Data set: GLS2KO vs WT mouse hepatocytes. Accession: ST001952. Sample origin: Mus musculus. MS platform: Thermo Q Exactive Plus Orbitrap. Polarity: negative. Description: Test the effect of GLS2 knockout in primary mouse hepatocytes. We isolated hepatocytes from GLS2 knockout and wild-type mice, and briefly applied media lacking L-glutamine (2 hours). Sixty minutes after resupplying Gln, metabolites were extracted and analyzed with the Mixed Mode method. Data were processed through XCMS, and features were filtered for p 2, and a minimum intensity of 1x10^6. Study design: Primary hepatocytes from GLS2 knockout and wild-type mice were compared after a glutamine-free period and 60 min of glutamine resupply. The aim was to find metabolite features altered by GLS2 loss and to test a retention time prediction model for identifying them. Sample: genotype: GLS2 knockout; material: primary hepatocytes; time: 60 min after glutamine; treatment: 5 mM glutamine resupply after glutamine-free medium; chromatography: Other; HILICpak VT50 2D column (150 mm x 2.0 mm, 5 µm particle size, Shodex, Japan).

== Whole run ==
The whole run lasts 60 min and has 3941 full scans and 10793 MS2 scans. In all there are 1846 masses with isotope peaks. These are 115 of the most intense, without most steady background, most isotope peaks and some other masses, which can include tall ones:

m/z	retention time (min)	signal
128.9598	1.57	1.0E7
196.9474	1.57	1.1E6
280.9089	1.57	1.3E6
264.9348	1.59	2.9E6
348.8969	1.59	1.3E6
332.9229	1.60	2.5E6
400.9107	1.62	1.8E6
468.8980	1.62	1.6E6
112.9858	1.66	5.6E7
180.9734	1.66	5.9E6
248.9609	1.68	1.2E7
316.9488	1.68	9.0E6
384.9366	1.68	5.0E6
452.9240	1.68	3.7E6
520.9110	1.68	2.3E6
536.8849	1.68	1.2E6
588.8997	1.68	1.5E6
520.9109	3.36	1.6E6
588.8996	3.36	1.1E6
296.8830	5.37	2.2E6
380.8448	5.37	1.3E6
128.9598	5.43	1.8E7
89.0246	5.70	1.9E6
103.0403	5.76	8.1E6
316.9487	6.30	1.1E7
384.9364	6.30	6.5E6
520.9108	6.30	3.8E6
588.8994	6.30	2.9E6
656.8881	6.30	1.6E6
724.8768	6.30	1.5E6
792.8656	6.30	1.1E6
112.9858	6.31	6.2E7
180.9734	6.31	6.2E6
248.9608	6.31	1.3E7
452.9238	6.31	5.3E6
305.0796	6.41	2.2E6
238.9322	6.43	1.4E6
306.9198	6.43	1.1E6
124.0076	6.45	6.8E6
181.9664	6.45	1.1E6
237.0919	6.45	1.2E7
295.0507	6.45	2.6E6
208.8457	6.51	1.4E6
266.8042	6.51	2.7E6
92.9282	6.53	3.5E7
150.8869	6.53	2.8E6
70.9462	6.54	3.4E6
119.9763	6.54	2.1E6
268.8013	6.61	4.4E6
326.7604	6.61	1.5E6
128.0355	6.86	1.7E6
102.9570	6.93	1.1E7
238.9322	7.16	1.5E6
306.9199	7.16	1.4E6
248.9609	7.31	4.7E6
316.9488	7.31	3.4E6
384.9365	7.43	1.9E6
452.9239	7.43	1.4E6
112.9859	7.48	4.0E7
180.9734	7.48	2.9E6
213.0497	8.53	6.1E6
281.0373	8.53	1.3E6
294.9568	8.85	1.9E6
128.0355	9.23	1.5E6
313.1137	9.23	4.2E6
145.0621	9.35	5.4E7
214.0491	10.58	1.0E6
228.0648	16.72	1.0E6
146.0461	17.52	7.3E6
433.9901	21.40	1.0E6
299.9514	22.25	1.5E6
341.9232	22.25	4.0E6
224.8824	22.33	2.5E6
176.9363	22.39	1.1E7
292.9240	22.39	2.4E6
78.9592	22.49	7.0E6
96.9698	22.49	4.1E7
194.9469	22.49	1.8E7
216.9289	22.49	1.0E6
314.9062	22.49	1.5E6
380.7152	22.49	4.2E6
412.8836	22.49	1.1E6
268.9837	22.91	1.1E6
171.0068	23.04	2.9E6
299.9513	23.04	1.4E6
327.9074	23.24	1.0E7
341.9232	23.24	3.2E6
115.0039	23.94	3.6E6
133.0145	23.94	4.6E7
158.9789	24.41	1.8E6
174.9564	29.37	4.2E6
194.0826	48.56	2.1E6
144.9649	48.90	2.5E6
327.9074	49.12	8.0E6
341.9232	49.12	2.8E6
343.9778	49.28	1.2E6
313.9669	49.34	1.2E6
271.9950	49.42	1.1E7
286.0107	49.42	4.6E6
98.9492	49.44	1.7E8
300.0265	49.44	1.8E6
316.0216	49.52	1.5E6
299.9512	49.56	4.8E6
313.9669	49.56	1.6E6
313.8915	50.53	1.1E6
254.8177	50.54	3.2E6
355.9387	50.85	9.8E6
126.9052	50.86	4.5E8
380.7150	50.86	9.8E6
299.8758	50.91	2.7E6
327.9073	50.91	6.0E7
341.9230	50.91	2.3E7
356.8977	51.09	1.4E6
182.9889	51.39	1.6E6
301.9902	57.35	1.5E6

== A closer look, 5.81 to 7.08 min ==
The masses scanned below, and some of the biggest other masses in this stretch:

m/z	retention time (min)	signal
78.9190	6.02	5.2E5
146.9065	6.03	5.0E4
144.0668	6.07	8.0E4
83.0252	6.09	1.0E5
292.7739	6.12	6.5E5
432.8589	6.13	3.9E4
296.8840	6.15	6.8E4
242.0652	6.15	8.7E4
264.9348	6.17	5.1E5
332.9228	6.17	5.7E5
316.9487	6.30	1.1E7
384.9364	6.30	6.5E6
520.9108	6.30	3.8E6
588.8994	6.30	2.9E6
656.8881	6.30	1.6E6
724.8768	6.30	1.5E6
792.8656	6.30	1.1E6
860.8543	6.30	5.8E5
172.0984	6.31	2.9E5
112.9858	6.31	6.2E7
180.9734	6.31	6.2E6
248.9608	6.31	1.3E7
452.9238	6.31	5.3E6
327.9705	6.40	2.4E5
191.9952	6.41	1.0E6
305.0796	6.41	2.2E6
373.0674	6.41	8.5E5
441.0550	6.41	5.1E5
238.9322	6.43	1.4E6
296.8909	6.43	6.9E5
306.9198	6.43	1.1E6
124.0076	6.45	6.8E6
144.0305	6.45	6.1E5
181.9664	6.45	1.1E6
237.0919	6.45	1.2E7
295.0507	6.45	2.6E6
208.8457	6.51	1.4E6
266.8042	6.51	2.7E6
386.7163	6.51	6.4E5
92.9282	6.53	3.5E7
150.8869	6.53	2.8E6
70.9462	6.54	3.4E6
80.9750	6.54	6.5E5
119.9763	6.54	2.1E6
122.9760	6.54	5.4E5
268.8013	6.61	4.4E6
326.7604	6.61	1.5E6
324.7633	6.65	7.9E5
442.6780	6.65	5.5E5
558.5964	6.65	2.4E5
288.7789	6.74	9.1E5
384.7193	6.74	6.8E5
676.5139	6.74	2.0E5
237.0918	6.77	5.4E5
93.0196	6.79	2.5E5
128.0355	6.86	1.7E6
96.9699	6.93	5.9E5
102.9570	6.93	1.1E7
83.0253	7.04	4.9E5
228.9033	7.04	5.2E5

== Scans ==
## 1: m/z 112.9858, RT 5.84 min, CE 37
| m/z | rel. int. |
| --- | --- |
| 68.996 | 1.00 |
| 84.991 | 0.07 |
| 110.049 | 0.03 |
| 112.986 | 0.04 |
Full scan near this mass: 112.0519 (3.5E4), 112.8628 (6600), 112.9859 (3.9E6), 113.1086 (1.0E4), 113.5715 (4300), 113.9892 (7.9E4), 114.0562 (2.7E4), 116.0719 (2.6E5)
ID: Ion C2F3O2-, likely [M-H]- of C2HF3O2; structure open. Class: Carboxylic acids and derivatives.
Ranked candidates for C2HF3O2 [M-H]-: Trifluoroacetic acid, O=C(O)C(F)(F)F 48%; 2,2-difluoro-2-hydroxyacetyl fluoride, O=C(F)C(O)(F)F 15%; fluoro 2,2-difluoroacetate, O=C(OF)C(F)F 3%; not listed 34%
Peak assignments: 68.996 = CF3- loss of CO2; 84.991 = CF3O- loss of CO; 112.986 = precursor

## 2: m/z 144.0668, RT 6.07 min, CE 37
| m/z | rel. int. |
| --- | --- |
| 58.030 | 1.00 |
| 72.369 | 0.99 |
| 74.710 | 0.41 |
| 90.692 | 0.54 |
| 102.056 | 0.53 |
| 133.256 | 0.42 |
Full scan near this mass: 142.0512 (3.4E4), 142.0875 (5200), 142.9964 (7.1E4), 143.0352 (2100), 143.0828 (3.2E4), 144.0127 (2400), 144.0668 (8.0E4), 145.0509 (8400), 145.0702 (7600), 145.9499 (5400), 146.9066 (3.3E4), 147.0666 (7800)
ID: Tentatively 4-acetamidobutanoate, CC(=O)NCCCC(=O)O (C6H11NO3, [M-H]-). Much of the strong signal is not assigned to this ion.

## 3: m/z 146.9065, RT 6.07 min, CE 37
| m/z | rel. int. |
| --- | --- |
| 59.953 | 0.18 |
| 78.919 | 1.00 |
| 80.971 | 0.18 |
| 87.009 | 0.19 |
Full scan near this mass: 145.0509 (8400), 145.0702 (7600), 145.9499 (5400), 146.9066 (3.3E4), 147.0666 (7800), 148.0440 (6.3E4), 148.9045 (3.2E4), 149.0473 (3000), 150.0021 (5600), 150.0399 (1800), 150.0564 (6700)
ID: Likely inorganic or metal-containing ion.

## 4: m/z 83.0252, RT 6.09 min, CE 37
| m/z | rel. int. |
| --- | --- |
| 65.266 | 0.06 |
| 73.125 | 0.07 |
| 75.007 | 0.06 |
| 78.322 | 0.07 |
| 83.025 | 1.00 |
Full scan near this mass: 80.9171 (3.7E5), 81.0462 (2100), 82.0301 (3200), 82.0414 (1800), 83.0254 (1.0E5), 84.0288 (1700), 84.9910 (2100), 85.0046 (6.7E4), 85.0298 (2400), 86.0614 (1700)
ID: Ion formula probably C3H3N2O-. This scan alone may not settle the call.

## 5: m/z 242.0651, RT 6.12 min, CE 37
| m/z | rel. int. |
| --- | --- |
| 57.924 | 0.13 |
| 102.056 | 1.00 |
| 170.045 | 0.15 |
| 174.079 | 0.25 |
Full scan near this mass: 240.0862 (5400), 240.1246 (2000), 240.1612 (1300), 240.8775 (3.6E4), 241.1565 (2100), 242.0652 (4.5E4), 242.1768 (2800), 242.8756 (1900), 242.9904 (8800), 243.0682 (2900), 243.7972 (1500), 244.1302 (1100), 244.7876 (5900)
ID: Ion C8H13NNaO6-, likely [M-H+HCOONa]- of C7H13NO4; structure open. Class: Carboxylic acids and derivatives. Another ion of the same compound would help confirm this.
Peak assignments: 102.056 = C4H8NO2-

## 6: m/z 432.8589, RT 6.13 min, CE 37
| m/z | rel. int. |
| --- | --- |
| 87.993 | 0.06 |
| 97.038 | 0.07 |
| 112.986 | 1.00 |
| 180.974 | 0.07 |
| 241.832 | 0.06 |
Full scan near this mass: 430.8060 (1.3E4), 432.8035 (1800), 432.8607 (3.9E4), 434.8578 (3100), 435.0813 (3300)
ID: Likely inorganic or metal-containing ion.

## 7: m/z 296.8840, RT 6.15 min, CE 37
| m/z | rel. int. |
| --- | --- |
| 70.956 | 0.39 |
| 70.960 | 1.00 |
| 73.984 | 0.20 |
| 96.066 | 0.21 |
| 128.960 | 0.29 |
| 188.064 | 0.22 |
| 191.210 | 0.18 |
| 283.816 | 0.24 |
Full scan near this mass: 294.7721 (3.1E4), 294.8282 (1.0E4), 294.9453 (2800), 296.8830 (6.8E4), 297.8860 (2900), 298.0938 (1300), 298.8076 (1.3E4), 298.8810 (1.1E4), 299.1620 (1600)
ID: Likely inorganic or metal-containing ion.

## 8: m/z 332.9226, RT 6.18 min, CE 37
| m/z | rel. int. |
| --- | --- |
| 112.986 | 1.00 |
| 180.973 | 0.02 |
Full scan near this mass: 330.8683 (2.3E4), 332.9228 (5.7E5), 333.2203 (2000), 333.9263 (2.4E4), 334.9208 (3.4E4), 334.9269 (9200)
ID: Likely inorganic or metal-containing ion.

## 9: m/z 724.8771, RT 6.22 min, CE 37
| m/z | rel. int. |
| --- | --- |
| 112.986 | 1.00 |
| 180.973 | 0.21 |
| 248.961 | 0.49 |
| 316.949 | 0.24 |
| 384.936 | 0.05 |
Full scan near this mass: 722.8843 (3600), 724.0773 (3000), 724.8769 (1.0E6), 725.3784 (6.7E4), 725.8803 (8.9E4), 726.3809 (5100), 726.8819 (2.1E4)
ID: Likely salt cluster ion: C11H7O18F6Na8-.

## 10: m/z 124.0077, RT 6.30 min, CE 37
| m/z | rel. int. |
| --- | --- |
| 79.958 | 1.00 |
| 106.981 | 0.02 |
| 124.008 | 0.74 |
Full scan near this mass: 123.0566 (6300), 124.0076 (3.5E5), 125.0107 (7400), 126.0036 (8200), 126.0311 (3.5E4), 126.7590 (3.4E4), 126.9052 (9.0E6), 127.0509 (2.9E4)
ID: [M-H]- of C2H7NO3S: Taurine, NCCS(=O)(=O)O. Class: Organic sulfonic acids and derivatives.
Ranked candidates for C2H7NO3S [M-H]-: Taurine, NCCS(=O)(=O)O 97%; not listed 3%

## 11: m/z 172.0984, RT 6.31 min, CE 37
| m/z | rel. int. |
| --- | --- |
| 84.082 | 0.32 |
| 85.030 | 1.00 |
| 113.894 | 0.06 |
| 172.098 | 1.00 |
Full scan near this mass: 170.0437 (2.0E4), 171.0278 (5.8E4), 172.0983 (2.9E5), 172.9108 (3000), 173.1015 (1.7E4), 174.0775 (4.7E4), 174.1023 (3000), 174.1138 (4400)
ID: Ion C8H14NO3-, likely [M-H]- of C8H15NO3; structure open.
Ranked candidates for C8H15NO3 [M-H]-: CC(C)(C(=O)O)N1CCOCC1 32%; not listed 68%
Peak assignments: 84.082 = C5H10N- loss of C3H4O3; 85.030 = C4H5O2- loss of C4H9NO; 172.098 = precursor

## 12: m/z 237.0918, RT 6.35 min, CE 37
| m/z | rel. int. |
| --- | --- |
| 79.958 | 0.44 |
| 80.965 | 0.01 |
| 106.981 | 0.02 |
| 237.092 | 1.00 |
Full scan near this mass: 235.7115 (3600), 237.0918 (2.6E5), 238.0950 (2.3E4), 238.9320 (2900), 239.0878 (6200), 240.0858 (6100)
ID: [M-H]- of C8H18N2O4S: 4-(2-Hydroxyethyl)-1-piperazineethanesulfonic acid, O=S(=O)(O)CCN1CCN(CCO)CC1. Class: Diazinanes.
Ranked candidates for C8H18N2O4S [M-H]-: 4-(2-Hydroxyethyl)-1-piperazineethanesulfonic acid, O=S(=O)(O)CCN1CCN(CCO)CC1 94%; not listed 6%
Peak assignments: 106.981 = C2H3O3S-; 237.092 = precursor

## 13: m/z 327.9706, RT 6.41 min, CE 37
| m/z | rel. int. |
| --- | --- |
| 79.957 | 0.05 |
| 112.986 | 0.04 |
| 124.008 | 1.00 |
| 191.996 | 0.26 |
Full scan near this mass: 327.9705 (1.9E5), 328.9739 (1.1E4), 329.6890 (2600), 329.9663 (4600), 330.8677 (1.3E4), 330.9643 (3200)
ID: Formula candidates: C10H6N3O6S2-, score 0.65. Top candidate: [M-H]- of C10H7N3O6S2.

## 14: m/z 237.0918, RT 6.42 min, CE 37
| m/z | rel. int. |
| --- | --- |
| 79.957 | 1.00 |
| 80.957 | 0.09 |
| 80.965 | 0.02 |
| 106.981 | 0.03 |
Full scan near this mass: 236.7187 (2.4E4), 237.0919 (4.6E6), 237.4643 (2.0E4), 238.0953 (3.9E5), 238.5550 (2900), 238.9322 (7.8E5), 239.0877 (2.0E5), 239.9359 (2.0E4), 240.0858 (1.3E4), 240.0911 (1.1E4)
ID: [M-H]- of C8H18N2O4S: 4-(2-Hydroxyethyl)-1-piperazineethanesulfonic acid, O=S(=O)(O)CCN1CCN(CCO)CC1. Class: Diazinanes.
Ranked candidates for C8H18N2O4S [M-H]-: 4-(2-Hydroxyethyl)-1-piperazineethanesulfonic acid, O=S(=O)(O)CCN1CCN(CCO)CC1 94%; not listed 6%

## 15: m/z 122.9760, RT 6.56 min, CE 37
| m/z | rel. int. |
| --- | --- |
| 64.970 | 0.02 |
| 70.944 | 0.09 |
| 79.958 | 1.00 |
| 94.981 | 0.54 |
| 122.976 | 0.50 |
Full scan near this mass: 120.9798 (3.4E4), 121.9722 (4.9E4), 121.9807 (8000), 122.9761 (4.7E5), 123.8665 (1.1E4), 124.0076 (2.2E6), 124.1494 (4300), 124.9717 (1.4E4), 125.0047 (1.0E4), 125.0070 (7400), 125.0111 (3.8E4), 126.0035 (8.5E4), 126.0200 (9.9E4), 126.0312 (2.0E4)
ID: Ion C2H3O4S-, likely [M-H]- of C2H4O4S; structure open.
Ranked candidates for C2H4O4S [M-H]-: Sulfoacetaldehyde, O=CCS(=O)(=O)O 48%; oxirane-2-sulfonic acid, O=S(=O)(O)C1CO1 4%; not listed 48%
Peak assignments: 94.981 = CH3O3S- loss of CO; 122.976 = precursor

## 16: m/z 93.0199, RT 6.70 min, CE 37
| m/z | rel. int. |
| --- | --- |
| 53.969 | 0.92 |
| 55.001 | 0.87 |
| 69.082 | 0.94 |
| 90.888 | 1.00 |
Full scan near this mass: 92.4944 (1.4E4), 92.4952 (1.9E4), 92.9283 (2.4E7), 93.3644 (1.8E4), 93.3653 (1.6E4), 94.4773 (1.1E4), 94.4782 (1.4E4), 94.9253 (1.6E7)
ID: Ion formula probably C2H5O4-. Another ion of the same compound would help confirm this. The spectrum may be mixed.

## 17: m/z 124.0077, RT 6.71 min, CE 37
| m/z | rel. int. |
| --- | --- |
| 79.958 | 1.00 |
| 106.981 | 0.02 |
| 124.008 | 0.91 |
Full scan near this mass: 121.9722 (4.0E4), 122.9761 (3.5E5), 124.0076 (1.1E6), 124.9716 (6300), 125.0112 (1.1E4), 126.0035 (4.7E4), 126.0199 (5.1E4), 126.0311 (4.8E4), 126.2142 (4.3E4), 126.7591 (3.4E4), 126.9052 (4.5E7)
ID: [M-H]- of C2H7NO3S: Taurine, NCCS(=O)(=O)O. Class: Organic sulfonic acids and derivatives.
Ranked candidates for C2H7NO3S [M-H]-: Taurine, NCCS(=O)(=O)O 97%; not listed 3%

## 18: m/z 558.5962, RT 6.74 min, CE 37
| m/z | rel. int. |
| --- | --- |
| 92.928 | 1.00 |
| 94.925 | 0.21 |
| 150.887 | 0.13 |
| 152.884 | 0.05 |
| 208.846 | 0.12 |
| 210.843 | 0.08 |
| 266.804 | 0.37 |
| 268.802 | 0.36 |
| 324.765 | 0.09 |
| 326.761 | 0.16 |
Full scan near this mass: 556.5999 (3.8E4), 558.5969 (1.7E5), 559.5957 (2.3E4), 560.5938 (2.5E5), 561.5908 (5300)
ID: Likely inorganic or metal-containing ion.

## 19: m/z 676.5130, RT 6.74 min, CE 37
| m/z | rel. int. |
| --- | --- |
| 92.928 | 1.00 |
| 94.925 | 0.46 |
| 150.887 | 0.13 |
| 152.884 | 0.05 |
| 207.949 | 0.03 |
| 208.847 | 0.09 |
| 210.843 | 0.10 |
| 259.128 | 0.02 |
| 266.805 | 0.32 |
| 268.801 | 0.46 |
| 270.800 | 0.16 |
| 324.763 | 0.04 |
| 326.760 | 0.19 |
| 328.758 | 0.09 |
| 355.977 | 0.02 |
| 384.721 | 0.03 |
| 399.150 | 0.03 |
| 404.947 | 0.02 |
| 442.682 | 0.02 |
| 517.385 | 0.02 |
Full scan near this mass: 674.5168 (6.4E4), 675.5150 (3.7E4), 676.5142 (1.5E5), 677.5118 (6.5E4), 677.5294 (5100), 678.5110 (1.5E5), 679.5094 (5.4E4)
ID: Likely inorganic or metal-containing ion.

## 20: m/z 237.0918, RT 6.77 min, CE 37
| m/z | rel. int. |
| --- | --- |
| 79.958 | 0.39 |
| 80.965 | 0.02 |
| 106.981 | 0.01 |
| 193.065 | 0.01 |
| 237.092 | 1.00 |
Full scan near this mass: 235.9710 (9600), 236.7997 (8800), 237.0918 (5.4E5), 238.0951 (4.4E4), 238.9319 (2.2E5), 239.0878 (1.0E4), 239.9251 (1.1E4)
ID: [M-H]- of C8H18N2O4S: 4-(2-Hydroxyethyl)-1-piperazineethanesulfonic acid, O=S(=O)(O)CCN1CCN(CCO)CC1. Class: Diazinanes.
Ranked candidates for C8H18N2O4S [M-H]-: 4-(2-Hydroxyethyl)-1-piperazineethanesulfonic acid, O=S(=O)(O)CCN1CCN(CCO)CC1 94%; not listed 6%
Peak assignments: 80.965 = HO3S-; 237.092 = precursor

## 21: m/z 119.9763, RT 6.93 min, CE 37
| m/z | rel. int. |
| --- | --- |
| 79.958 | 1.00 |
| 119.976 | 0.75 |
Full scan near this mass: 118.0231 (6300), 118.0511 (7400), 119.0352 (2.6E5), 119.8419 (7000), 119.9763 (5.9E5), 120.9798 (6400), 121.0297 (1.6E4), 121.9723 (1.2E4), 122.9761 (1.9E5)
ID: Ion C2H2NO3S-, likely [M-H]- of C2H3NO3S; structure open. This scan alone may not settle the call.
Ranked candidates for C2H3NO3S [M-H]-: cyanomethanesulfonic acid, N#CCS(=O)(=O)O 30%; oxirene-2-sulfonamide, NS(=O)(=O)C1=CO1 4%; not listed 66%

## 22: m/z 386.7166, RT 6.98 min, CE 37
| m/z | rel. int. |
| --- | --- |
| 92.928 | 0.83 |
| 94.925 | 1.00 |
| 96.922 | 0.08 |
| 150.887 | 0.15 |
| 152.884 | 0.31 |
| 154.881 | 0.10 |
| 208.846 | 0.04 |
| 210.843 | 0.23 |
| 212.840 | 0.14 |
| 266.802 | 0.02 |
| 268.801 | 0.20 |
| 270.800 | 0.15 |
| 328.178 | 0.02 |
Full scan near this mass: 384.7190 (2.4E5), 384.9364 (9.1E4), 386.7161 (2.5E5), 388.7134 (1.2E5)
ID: Likely inorganic or metal-containing ion.

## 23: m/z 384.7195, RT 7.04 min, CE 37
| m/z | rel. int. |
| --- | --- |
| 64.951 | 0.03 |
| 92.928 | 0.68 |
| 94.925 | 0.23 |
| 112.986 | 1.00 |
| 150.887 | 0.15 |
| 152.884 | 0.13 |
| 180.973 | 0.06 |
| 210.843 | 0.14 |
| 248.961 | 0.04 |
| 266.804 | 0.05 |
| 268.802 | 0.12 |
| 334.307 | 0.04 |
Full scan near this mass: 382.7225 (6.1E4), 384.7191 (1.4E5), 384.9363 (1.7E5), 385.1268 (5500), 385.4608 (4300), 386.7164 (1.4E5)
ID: Likely inorganic or metal-containing ion. The spectrum may be mixed.

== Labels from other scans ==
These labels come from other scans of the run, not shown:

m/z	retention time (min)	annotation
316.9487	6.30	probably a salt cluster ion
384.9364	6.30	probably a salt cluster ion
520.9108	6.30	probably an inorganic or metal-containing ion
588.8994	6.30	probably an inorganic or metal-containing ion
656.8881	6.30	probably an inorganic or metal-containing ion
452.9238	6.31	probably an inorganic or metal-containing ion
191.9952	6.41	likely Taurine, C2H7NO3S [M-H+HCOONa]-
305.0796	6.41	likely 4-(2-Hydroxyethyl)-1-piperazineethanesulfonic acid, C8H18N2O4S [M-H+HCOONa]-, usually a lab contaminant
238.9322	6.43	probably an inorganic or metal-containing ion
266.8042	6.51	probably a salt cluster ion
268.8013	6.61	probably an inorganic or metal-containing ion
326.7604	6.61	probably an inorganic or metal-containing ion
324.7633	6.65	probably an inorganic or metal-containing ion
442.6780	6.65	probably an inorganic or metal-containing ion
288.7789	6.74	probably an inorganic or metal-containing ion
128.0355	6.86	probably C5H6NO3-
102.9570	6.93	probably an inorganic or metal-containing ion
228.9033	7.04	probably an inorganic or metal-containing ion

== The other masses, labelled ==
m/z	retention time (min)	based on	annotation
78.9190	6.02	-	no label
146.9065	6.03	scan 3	probably an inorganic or metal-containing ion
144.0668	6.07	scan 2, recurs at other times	tentatively 4-acetamidobutanoate, C6H11NO3 [M-H]- (the spectrum may be mixed) (perhaps background, or a peak's tail)
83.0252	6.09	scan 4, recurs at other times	tentatively C3H3N2O- (perhaps background, or a peak's tail)
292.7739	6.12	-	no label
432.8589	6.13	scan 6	probably an inorganic or metal-containing ion
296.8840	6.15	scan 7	probably an inorganic or metal-containing ion
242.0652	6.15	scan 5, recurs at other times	probably C7H13NO4 [M-H+HCOONa]- (perhaps background, or a peak's tail)
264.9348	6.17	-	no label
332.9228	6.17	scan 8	probably an inorganic or metal-containing ion
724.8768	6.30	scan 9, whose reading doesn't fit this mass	no label
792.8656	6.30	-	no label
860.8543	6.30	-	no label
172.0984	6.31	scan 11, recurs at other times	probably C8H15NO3 [M-H]- (perhaps background, or a peak's tail)
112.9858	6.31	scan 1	probably C2HF3O2 [M-H]-
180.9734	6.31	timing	probably [M-H+HCOONa]- of the molecule that gives 112.9858 (C2HF3O2)
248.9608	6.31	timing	probably [2M+Na-2H]- of the molecule that gives 112.9858 (C2HF3O2)
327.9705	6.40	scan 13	no label
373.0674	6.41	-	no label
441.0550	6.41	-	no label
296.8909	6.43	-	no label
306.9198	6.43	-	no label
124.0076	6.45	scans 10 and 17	Taurine, C2H7NO3S [M-H]-
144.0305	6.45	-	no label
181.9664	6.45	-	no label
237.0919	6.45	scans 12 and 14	4-(2-Hydroxyethyl)-1-piperazineethanesulfonic acid, C8H18N2O4S [M-H]-, usually a lab contaminant
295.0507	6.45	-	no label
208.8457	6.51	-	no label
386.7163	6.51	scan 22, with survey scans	probably an isotope peak of 384.7193
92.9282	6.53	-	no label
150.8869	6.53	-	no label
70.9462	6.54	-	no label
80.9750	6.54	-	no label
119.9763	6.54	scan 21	probably C2H3NO3S [M-H]-
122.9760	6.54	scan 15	probably C2H4O4S [M-H]-
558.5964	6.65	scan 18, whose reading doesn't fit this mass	no label
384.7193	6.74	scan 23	probably an inorganic or metal-containing ion
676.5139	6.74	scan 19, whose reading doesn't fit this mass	no label
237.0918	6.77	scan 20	4-(2-Hydroxyethyl)-1-piperazineethanesulfonic acid, C8H18N2O4S [M-H]-, usually a lab contaminant
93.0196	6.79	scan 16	tentatively C2H5O4- (the spectrum may be mixed)
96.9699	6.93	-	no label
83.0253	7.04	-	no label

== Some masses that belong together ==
- At 6.31 min, 3 masses probably come from one molecule, C2HF3O2: 112.9858 [M-H]-, 180.9734 [M-H+HCOONa]- and 248.9608 [2M+Na-2H]-.